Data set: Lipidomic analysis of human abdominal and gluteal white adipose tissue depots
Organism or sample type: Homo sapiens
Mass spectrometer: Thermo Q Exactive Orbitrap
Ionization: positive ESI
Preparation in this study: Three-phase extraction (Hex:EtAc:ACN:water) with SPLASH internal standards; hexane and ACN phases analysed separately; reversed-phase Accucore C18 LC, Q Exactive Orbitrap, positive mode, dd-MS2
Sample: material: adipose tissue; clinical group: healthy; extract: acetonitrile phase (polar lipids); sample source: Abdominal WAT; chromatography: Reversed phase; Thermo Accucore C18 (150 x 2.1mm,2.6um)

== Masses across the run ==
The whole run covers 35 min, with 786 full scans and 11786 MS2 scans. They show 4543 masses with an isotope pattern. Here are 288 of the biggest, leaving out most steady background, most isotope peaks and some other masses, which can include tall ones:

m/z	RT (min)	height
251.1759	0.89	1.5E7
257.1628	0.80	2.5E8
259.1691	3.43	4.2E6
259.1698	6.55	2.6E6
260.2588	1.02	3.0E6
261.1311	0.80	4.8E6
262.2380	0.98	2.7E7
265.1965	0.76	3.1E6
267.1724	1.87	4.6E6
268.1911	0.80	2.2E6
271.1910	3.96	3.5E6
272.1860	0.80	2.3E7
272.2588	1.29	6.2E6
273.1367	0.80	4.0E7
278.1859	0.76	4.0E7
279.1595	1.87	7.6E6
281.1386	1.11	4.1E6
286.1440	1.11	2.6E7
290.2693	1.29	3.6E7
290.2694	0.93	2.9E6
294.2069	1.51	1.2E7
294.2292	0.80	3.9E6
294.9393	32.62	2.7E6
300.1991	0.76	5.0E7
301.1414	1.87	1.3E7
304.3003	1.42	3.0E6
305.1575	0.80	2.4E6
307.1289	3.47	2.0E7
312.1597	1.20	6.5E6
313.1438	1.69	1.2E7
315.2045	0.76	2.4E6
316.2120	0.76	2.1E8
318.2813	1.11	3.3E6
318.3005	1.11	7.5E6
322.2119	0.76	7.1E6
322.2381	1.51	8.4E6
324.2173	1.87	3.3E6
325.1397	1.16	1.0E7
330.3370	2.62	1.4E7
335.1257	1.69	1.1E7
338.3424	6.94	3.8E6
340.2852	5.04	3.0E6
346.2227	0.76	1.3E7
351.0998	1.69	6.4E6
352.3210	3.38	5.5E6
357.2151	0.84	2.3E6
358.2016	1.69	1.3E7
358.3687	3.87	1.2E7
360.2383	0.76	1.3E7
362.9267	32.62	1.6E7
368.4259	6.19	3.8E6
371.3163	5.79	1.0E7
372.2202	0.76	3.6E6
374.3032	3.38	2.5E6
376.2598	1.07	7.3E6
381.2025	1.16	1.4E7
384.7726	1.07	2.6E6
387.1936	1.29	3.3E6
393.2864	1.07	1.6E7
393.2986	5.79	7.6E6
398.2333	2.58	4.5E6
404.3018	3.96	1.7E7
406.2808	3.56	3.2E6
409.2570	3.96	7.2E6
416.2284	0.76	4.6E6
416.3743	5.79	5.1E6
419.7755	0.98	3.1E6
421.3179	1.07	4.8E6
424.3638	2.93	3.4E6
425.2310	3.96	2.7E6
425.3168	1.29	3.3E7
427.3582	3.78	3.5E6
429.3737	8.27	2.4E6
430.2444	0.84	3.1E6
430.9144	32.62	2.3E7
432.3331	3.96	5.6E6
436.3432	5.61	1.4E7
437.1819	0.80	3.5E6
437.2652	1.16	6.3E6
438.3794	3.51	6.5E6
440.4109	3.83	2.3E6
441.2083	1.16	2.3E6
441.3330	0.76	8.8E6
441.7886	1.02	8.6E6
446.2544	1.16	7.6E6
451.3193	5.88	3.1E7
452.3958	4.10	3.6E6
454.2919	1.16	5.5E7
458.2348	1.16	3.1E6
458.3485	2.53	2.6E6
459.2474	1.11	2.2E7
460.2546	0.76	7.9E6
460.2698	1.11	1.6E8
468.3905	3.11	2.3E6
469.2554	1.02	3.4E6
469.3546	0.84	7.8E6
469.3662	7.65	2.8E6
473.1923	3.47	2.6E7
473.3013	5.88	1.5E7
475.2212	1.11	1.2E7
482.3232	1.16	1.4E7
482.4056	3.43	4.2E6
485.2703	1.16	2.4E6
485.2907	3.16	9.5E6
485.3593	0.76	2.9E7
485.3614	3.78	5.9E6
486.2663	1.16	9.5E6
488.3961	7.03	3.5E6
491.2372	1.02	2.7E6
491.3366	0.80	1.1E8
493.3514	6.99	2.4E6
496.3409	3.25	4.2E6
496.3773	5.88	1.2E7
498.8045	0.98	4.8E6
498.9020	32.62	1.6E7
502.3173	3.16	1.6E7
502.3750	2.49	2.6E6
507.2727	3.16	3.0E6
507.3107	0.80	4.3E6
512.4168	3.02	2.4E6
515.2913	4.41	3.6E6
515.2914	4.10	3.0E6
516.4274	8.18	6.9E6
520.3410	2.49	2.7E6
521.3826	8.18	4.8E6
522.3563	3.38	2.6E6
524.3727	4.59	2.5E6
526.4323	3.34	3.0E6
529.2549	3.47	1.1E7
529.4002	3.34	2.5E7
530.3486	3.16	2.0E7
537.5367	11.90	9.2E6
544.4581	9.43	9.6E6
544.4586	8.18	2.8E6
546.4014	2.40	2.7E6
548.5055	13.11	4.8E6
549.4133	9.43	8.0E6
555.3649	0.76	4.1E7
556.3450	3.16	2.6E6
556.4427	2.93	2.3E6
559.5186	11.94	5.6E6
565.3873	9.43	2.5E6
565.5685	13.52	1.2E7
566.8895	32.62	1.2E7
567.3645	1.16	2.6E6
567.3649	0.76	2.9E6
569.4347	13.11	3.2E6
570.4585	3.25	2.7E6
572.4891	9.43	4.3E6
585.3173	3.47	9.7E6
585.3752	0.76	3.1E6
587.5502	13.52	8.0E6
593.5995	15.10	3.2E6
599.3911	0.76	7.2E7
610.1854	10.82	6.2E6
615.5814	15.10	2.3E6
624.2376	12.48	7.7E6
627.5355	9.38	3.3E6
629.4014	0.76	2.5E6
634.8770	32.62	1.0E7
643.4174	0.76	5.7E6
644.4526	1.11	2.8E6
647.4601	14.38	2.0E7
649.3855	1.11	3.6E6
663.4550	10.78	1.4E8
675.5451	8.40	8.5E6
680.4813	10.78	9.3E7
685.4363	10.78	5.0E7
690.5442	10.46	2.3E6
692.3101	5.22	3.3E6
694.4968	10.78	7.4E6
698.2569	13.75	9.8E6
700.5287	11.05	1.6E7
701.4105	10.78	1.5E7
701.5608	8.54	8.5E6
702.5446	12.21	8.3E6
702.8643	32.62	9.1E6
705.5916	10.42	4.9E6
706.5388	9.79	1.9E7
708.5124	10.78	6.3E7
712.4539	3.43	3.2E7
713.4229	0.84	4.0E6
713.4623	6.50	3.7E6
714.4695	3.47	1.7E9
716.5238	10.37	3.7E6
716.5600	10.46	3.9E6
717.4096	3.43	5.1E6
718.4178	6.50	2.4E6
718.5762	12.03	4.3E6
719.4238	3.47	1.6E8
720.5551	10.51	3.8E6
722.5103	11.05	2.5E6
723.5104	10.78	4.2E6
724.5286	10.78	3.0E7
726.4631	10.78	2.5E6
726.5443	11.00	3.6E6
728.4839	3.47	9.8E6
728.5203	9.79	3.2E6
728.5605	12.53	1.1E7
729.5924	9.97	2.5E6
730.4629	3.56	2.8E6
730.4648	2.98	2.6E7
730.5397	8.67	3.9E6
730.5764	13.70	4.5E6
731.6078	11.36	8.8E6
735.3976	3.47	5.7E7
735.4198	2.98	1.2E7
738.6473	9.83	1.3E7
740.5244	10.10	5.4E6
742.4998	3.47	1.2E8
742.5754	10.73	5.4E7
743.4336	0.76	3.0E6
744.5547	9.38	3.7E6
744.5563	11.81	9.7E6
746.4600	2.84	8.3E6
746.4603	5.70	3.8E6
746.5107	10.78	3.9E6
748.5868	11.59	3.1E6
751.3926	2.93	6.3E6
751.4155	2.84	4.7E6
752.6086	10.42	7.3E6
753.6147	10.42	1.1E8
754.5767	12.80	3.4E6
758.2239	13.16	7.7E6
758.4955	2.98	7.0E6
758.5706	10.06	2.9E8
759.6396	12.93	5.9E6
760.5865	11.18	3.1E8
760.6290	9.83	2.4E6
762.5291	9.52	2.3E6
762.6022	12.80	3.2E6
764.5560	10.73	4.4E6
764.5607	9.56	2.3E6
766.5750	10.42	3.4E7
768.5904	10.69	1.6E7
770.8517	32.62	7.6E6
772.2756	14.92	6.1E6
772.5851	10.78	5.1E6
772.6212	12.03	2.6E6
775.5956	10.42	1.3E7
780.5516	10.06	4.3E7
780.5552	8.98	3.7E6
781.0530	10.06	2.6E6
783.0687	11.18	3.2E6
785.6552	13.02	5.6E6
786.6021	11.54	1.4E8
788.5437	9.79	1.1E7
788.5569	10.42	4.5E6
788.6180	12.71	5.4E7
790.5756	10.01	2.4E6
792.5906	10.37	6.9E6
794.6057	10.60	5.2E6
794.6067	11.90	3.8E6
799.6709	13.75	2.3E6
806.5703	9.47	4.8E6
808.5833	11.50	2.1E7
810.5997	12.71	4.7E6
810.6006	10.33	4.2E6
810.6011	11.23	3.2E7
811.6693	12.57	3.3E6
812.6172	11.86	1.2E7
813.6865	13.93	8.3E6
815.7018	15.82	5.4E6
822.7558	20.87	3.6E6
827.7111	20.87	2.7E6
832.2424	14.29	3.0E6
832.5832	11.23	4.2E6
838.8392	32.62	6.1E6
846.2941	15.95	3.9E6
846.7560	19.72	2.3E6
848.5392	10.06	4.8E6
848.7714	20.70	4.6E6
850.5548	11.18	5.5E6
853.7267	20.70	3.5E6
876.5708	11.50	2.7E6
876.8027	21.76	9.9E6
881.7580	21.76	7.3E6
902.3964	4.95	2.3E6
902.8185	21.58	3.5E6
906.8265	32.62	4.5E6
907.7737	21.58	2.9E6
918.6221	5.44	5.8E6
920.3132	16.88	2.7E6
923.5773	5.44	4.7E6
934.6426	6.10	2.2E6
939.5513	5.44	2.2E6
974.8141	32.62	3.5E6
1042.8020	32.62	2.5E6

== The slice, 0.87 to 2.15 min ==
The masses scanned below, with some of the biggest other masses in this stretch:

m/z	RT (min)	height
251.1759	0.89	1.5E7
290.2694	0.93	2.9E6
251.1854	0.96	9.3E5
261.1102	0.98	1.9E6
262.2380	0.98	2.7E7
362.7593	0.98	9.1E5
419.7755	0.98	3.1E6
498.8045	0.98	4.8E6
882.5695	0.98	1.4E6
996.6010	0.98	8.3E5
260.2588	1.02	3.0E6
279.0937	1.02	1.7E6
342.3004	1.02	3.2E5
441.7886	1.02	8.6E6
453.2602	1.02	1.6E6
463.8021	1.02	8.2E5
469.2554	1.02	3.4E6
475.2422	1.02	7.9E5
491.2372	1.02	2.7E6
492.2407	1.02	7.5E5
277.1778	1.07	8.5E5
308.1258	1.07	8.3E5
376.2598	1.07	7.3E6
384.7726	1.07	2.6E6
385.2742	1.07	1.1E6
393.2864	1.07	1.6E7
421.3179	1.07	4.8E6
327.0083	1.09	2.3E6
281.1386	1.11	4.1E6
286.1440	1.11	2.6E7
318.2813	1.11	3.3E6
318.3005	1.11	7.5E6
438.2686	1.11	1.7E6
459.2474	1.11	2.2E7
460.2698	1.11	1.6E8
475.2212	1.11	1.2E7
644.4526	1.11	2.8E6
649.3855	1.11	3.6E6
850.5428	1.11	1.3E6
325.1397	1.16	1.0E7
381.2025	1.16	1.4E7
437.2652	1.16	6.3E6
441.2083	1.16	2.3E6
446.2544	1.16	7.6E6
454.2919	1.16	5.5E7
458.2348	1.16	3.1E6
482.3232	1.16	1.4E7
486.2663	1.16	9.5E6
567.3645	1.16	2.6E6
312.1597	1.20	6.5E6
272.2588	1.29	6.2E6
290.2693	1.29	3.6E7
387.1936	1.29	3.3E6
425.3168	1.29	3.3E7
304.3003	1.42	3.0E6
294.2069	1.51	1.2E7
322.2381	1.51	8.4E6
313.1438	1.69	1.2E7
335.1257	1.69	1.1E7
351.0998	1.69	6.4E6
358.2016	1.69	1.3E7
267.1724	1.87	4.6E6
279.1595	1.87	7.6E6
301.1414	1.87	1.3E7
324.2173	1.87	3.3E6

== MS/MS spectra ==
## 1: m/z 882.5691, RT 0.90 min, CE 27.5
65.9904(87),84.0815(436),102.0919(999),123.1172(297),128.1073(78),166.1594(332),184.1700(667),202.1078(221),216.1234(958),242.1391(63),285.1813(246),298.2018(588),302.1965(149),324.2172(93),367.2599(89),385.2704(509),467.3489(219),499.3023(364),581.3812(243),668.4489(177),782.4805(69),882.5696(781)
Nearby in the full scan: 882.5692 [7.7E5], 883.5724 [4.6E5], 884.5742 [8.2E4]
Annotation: Fragments with one fitting formula: 166.1594 C11H20N+, 128.1073 C7H14NO+, 123.1172 C9H15+, 102.0919 C5H12NO+, 84.0815 C5H10N+. Possible markers: 84.0815 (lysine or pipecolate immonium).

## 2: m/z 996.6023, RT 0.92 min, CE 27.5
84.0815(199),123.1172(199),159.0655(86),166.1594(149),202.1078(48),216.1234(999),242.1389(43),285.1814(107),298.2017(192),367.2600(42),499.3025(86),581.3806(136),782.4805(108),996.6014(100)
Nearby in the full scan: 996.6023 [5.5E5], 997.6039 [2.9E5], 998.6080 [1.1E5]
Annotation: Fragments with one fitting formula: 166.1594 C11H20N+, 123.1172 C9H15+, 84.0815 C5H10N+. Possible markers: 84.0815 (lysine or pipecolate immonium).

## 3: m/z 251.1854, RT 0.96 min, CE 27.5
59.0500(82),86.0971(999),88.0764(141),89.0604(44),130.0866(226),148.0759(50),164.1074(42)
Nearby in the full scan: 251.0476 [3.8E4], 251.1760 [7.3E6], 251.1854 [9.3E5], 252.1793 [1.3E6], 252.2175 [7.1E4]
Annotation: Fragments with one fitting formula: 88.0764 C4H10NO+, 86.0971 C5H12N+. Possible markers: 86.0971 (leucine or isoleucine immonium). The spectrum may be mixed.

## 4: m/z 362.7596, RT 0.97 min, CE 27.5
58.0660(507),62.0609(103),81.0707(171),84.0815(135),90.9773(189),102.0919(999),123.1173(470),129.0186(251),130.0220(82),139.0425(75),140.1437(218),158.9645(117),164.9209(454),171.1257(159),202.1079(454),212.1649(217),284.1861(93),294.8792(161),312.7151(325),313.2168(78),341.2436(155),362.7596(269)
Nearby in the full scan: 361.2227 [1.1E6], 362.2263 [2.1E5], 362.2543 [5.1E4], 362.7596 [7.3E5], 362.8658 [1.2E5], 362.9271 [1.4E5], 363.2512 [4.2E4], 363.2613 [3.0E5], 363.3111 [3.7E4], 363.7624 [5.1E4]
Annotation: Reads as multiply charged ion. This ion alone may not settle the call.

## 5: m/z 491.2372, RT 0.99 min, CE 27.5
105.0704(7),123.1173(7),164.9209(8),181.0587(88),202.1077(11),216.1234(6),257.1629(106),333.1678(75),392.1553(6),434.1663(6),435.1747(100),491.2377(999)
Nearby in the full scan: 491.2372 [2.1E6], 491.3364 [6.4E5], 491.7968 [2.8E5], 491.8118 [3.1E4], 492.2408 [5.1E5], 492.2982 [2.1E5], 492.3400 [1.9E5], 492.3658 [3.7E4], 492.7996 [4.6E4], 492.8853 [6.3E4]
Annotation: Neutral losses: C4H8 to 435.1747. Fragments with one fitting formula: 123.1173 C9H15+, 105.0704 C8H9+. Candidate ion formulas, none certain: C23H36N2NaO8+, score 0.33.

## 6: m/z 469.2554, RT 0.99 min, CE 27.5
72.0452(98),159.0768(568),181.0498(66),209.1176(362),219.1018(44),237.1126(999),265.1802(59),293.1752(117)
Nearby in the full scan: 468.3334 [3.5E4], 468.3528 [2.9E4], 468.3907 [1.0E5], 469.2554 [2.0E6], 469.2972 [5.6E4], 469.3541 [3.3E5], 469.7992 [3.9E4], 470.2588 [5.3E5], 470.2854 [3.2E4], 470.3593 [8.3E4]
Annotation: Candidate ion formulas, none certain: C23H37N2O8+, score 0.84. If C23H37N2O8+: fragments: 293.1752 C17H25O4+, 265.1802 C16H25O3+, 237.1126 C13H17O4+, 219.1018 C13H15O3+, 209.1176 C12H17O3+, 181.0498 C9H9O4+, 159.0768 C6H11N2O3+, 72.0452 C3H6NO+.

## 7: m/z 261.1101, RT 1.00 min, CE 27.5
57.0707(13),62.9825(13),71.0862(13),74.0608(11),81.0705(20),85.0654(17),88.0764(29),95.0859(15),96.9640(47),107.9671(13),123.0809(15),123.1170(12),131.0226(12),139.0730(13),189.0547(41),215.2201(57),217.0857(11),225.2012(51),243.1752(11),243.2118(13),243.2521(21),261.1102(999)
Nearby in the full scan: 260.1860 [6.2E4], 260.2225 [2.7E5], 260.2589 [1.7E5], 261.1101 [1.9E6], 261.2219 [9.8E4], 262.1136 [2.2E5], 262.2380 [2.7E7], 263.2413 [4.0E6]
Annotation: Fragments with one fitting formula: 123.1170 C9H15+, 123.0809 C8H11O+, 95.0859 C7H11+, 88.0764 C4H10NO+, 85.0654 C5H9O+, 81.0705 C6H9+, 74.0608 C3H8NO+, 71.0862 C5H11+.

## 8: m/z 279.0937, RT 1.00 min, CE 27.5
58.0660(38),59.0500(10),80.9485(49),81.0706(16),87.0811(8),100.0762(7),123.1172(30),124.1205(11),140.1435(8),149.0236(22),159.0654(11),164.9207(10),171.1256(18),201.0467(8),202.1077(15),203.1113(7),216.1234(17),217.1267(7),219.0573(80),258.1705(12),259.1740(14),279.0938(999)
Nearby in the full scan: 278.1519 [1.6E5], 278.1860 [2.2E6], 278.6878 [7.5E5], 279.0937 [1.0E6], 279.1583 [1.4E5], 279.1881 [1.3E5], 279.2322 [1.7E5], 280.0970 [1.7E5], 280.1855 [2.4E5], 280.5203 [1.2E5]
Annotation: Ion formula probably C18H16OP+. The spectrum may be mixed.

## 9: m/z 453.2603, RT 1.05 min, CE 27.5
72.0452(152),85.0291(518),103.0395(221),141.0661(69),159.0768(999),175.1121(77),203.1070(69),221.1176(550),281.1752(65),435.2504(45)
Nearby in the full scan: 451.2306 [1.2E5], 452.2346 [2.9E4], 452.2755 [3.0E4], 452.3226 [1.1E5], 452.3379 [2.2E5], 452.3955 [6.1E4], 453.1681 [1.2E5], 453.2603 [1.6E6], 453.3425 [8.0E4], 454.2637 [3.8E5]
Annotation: Candidate ion formulas, none certain: C23H37N2O7+, score 0.87. The first would be C23H36N2O7 as [M+H]+. If C23H37N2O7+: peaks explained: 435.2504 C23H35N2O6+, 281.1752 C16H25O4+, 221.1176 C13H17O3+, 203.1070 C13H15O2+, 175.1121 C12H15O+, 159.0768 C6H11N2O3+, 141.0661 C6H9N2O2+, 103.0395 C4H7O3+, 85.0291 C4H5O2+, 72.0452 C3H6NO+.

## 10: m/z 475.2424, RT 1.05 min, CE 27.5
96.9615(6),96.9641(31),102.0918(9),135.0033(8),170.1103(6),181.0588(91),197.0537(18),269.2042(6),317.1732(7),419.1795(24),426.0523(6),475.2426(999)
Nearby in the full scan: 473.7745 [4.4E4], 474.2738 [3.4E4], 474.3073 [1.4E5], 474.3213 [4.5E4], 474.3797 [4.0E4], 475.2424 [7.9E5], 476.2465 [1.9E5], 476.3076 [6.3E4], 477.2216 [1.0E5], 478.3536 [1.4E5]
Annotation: Neutral losses: C4H8 to 419.1795. Fragments with one fitting formula: 102.0918 C5H12NO+.

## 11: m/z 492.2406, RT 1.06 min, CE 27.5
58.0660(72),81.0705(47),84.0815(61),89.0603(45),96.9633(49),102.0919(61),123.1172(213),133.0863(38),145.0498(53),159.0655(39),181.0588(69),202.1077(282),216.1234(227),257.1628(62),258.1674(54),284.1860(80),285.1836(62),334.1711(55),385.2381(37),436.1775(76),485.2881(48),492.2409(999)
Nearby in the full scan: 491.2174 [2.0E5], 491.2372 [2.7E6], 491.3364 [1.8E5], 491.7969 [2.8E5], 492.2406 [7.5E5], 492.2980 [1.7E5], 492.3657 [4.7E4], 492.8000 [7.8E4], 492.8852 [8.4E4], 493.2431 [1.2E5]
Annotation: Neutral losses: C4H8 to 436.1775. Fragments with one fitting formula: 145.0498 C6H9O4+, 133.0863 C6H13O3+, 123.1172 C9H15+, 102.0919 C5H12NO+, 89.0603 C4H9O2+, 84.0815 C5H10N+, 81.0705 C6H9+. Possible markers: 89.0603 (polyethylene glycol unit), 84.0815 (lysine or pipecolate immonium).

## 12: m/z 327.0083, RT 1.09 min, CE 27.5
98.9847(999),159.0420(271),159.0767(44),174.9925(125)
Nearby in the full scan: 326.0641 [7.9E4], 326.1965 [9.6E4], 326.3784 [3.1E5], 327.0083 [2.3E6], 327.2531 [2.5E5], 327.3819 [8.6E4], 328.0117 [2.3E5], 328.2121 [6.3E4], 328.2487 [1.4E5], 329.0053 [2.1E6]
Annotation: Ion formula probably C9H19Cl3O4P+.

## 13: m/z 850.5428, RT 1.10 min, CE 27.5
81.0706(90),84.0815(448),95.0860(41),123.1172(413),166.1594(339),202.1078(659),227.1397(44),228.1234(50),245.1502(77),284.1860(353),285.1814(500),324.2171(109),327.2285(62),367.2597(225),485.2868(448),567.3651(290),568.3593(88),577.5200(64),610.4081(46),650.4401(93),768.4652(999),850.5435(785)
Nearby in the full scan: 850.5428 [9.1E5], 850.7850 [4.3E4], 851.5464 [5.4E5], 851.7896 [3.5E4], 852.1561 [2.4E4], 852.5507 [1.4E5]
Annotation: Fragments with one fitting formula: 166.1594 C11H20N+, 123.1172 C9H15+, 84.0815 C5H10N+, 81.0706 C6H9+. Possible markers: 84.0815 (lysine or pipecolate immonium).

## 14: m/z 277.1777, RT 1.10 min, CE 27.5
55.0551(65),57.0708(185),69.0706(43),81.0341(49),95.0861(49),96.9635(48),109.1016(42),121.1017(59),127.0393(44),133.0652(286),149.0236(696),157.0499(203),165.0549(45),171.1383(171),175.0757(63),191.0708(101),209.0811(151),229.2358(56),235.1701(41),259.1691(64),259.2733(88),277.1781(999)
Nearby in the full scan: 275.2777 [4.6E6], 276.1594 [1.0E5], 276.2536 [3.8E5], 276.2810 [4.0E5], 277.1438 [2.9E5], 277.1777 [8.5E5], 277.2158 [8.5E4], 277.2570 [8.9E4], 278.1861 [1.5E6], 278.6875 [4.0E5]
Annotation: Fragments with one fitting formula: 171.1383 C10H19O2+, 127.0393 C6H7O3+, 121.1017 C9H13+, 109.1016 C8H13+, 95.0861 C7H11+, 81.0341 C5H5O+, 69.0706 C5H9+. Candidate ion formulas, none certain: C15H26NaO3+, score 0.12.

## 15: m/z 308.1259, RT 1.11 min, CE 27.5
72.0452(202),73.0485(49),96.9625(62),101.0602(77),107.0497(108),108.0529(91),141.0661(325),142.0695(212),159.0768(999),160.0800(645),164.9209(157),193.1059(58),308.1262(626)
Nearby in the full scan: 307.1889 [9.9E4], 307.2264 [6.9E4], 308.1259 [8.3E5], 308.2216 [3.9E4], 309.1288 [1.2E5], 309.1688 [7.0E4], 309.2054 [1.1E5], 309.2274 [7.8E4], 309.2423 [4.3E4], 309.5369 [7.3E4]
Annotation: Ion formula C17H19NNaO3+; adduct and structure open. This ion alone may not settle the call.

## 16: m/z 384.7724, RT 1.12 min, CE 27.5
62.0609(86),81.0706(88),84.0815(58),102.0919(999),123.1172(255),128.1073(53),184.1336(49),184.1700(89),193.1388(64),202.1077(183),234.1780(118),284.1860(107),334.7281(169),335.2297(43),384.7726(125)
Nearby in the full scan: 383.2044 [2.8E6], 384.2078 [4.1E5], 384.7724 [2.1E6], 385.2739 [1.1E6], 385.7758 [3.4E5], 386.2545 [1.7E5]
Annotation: Reads as multiply charged ion. This ion alone may not settle the call.

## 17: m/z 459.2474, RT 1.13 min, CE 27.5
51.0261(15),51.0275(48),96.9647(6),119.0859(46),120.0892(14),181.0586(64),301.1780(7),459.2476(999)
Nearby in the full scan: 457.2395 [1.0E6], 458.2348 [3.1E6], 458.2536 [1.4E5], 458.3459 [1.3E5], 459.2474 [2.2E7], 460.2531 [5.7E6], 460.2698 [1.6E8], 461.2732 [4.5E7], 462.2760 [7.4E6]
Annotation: Likely formula C23H36N2O6 ([M+Na]+, ion C23H36N2NaO6+).
Assigned peaks: 459.2476 = C23H36N2NaO6+ (precursor) | 301.1780 = C17H26NaO3+ loss of C6H10N2O3 | 181.0586 = C6H10N2NaO3+ | 119.0859 = C9H11+

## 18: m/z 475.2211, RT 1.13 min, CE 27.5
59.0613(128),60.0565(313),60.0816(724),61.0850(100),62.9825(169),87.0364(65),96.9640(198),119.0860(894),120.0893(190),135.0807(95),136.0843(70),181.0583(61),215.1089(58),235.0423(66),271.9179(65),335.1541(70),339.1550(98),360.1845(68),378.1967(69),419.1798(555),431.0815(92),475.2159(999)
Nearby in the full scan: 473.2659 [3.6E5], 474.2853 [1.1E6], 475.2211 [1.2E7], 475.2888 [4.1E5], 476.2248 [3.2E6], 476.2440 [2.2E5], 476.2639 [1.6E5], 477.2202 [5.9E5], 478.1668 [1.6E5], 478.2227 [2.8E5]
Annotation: Comes out with scan 17, and the two masses fit one molecule, C23H36N2O6, as [M+Na]+ there and [M+K]+ here. From this scan alone: Fragments with one fitting formula: 135.0807 C9H11O+, 119.0860 C9H11+.

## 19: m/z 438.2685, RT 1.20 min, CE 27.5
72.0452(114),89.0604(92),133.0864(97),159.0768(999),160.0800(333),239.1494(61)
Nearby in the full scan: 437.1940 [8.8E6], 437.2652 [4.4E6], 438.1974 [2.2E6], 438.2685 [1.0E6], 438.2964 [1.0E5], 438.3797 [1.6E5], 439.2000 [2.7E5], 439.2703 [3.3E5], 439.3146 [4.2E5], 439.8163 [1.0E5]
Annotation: Likely formula C23H36N2O6 ([M+H]+, ion C23H37N2O6+). What was isolated is the M+1 isotope of that ion. The spectrum may be mixed.

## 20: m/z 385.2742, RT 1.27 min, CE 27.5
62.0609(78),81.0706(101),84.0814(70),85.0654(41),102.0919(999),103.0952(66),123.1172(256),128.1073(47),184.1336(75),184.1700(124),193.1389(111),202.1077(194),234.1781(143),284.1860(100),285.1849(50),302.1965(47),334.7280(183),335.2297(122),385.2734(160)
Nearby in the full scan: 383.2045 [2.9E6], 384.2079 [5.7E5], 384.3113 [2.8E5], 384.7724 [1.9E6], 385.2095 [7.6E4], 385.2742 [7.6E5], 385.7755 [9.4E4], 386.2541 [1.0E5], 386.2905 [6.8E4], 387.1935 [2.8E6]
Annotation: Fragments with one fitting formula: 123.1172 C9H15+, 102.0919 C5H12NO+, 84.0814 C5H10N+, 81.0706 C6H9+.

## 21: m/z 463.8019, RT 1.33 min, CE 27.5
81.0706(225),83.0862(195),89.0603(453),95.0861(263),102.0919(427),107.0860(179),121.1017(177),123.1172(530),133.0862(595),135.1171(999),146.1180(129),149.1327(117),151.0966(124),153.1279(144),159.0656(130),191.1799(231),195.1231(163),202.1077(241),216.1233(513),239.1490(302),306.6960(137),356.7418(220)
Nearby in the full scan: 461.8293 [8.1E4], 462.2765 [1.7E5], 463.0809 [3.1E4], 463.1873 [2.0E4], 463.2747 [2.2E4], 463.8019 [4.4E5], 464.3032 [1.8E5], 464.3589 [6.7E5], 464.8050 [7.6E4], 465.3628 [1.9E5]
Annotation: Fragments with one fitting formula: 159.0656 C7H11O4+, 153.1279 C10H17O+, 149.1327 C11H17+, 146.1180 C7H16NO2+, 135.1171 C10H15+, 133.0862 C6H13O3+, 123.1172 C9H15+, 121.1017 C9H13+, 107.0860 C8H11+, 102.0919 C5H12NO+, 95.0861 C7H11+, 89.0603 C4H9O2+, 83.0862 C6H11+, 81.0706 C6H9+. Possible markers: 133.0862 (polyethylene glycol unit), 89.0603 (polyethylene glycol unit).

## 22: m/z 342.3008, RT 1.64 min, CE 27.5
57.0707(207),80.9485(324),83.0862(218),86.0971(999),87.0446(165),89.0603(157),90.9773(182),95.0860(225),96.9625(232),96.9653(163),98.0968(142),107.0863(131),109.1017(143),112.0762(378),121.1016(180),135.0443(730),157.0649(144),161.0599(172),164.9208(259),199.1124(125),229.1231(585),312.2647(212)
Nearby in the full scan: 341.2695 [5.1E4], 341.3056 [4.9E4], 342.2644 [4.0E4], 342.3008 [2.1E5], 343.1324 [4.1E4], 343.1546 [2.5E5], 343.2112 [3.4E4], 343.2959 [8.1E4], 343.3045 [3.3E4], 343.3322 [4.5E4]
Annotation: Ion formula probably C20H40NO3+.
Assigned peaks: 121.1016 = C9H13+ | 112.0762 = C6H10NO+ | 109.1017 = C8H13+ | 107.0863 = C8H11+ | 98.0968 = C6H12N+ | 95.0860 = C7H11+ | 87.0446 = C4H7O2+ | 86.0971 = C5H12N+ | 83.0862 = C6H11+ | 57.0707 = C4H9+

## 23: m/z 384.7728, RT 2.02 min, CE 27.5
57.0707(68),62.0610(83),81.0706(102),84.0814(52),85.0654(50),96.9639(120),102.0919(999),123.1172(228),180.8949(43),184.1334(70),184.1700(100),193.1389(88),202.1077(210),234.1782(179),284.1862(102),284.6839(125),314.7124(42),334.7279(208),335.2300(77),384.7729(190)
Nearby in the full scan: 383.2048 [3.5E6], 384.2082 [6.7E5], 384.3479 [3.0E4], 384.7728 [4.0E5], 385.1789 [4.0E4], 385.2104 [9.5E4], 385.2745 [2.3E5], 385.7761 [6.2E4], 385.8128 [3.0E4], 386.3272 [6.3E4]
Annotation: Fragments with one fitting formula: 123.1172 C9H15+, 102.0919 C5H12NO+, 85.0654 C5H9O+, 84.0814 C5H10N+, 81.0706 C6H9+.

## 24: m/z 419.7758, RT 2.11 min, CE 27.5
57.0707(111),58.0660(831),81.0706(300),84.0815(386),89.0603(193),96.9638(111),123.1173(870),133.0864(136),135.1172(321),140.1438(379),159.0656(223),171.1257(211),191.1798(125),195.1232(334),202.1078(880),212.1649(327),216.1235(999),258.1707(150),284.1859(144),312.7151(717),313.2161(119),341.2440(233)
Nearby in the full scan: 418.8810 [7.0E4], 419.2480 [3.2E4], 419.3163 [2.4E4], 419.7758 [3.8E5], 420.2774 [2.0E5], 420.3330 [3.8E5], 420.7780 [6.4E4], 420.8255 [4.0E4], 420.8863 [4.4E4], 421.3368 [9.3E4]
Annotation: Fragments with one fitting formula: 159.0656 C7H11O4+, 140.1438 C9H18N+, 135.1172 C10H15+, 133.0864 C6H13O3+, 123.1173 C9H15+, 89.0603 C4H9O2+, 84.0815 C5H10N+, 81.0706 C6H9+. Possible markers: 89.0603 (polyethylene glycol unit), 84.0815 (lysine or pipecolate immonium).

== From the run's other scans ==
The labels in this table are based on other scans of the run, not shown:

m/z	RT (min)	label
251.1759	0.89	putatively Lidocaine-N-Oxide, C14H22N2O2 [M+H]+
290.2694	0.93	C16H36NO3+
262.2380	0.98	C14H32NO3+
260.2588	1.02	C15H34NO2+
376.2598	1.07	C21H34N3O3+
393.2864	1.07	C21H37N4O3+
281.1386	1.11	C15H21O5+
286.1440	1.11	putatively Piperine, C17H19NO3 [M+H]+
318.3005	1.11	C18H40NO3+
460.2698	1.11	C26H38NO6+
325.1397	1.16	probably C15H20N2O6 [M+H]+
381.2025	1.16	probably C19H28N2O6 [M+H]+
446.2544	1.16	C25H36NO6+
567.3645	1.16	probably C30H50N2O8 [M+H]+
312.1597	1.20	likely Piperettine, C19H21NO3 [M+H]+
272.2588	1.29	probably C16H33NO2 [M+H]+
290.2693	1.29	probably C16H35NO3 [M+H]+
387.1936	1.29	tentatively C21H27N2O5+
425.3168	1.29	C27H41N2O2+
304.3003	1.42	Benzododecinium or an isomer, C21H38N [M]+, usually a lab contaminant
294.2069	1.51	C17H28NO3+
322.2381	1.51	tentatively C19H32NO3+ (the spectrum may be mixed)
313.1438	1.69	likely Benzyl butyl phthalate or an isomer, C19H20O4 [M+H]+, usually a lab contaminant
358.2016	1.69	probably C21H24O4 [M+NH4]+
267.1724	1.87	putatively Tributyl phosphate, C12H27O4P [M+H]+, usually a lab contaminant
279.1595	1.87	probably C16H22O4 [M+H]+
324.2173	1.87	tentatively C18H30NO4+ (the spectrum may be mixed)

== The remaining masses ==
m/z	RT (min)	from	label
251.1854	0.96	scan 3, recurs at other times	unassigned (perhaps background, or a peak's tail)
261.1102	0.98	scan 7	unassigned
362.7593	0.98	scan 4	probably a multiply charged ion
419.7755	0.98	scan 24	unassigned
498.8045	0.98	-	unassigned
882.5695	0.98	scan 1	unassigned
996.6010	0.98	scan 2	unassigned
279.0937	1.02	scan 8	tentatively C18H16OP+ (the spectrum may be mixed)
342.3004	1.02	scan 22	tentatively C20H40NO3+
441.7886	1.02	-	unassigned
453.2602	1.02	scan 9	unassigned
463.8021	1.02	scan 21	unassigned
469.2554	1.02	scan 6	unassigned
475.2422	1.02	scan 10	unassigned
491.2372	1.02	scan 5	unassigned
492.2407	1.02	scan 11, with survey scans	probably an isotope peak of 491.2372
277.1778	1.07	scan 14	unassigned
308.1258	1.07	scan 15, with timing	probably [M+Na]+ of the molecule that gives 286.1440 (putatively Piperine)
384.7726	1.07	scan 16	probably a multiply charged ion
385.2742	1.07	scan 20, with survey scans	probably an isotope peak of 384.7726
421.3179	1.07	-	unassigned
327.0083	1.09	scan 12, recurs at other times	tentatively C9H19Cl3O4P+ (perhaps background, or a peak's tail)
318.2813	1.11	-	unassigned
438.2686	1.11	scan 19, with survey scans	probably an isotope peak of 437.2652
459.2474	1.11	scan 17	probably C23H36N2O6 [M+Na]+
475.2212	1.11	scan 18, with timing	probably [M+K]+ of the molecule that gives 459.2474 (C23H36N2O6)
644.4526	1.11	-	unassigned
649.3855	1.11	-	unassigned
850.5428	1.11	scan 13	unassigned
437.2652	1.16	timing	probably [M+H]+ of the molecule that gives 459.2474 (C23H36N2O6)
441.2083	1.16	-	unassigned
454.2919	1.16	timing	probably [M+NH4]+ of the molecule that gives 459.2474 (C23H36N2O6)
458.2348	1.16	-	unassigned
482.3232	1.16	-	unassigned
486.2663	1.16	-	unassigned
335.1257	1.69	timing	probably [M+Na]+ of the molecule that gives 313.1438 (likely Benzyl butyl phthalate or an isomer), usually a lab contaminant
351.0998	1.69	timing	probably [M+K]+ of the molecule that gives 313.1438 (likely Benzyl butyl phthalate or an isomer), usually a lab contaminant
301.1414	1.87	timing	probably [M+Na]+ of the molecule that gives 279.1595 (C16H22O4)

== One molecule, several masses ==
- At 1.11 min, 2 masses probably come from one molecule, putatively Piperine (C17H19NO3): 286.1440 [M+H]+ and 308.1258 [M+Na]+.
- At 1.11 min, 4 masses probably come from one molecule, C23H36N2O6: 459.2474 [M+Na]+, 437.2652 [M+H]+, 454.2919 [M+NH4]+ and 475.2212 [M+K]+.
- At 1.69 min, 3 masses probably come from one molecule, likely Benzyl butyl phthalate or an isomer (C19H20O4), usually a lab contaminant: 313.1438 [M+H]+, 335.1257 [M+Na]+ and 351.0998 [M+K]+.
- At 1.87 min, 2 masses probably come from one molecule, C16H22O4: 279.1595 [M+H]+ and 301.1414 [M+Na]+.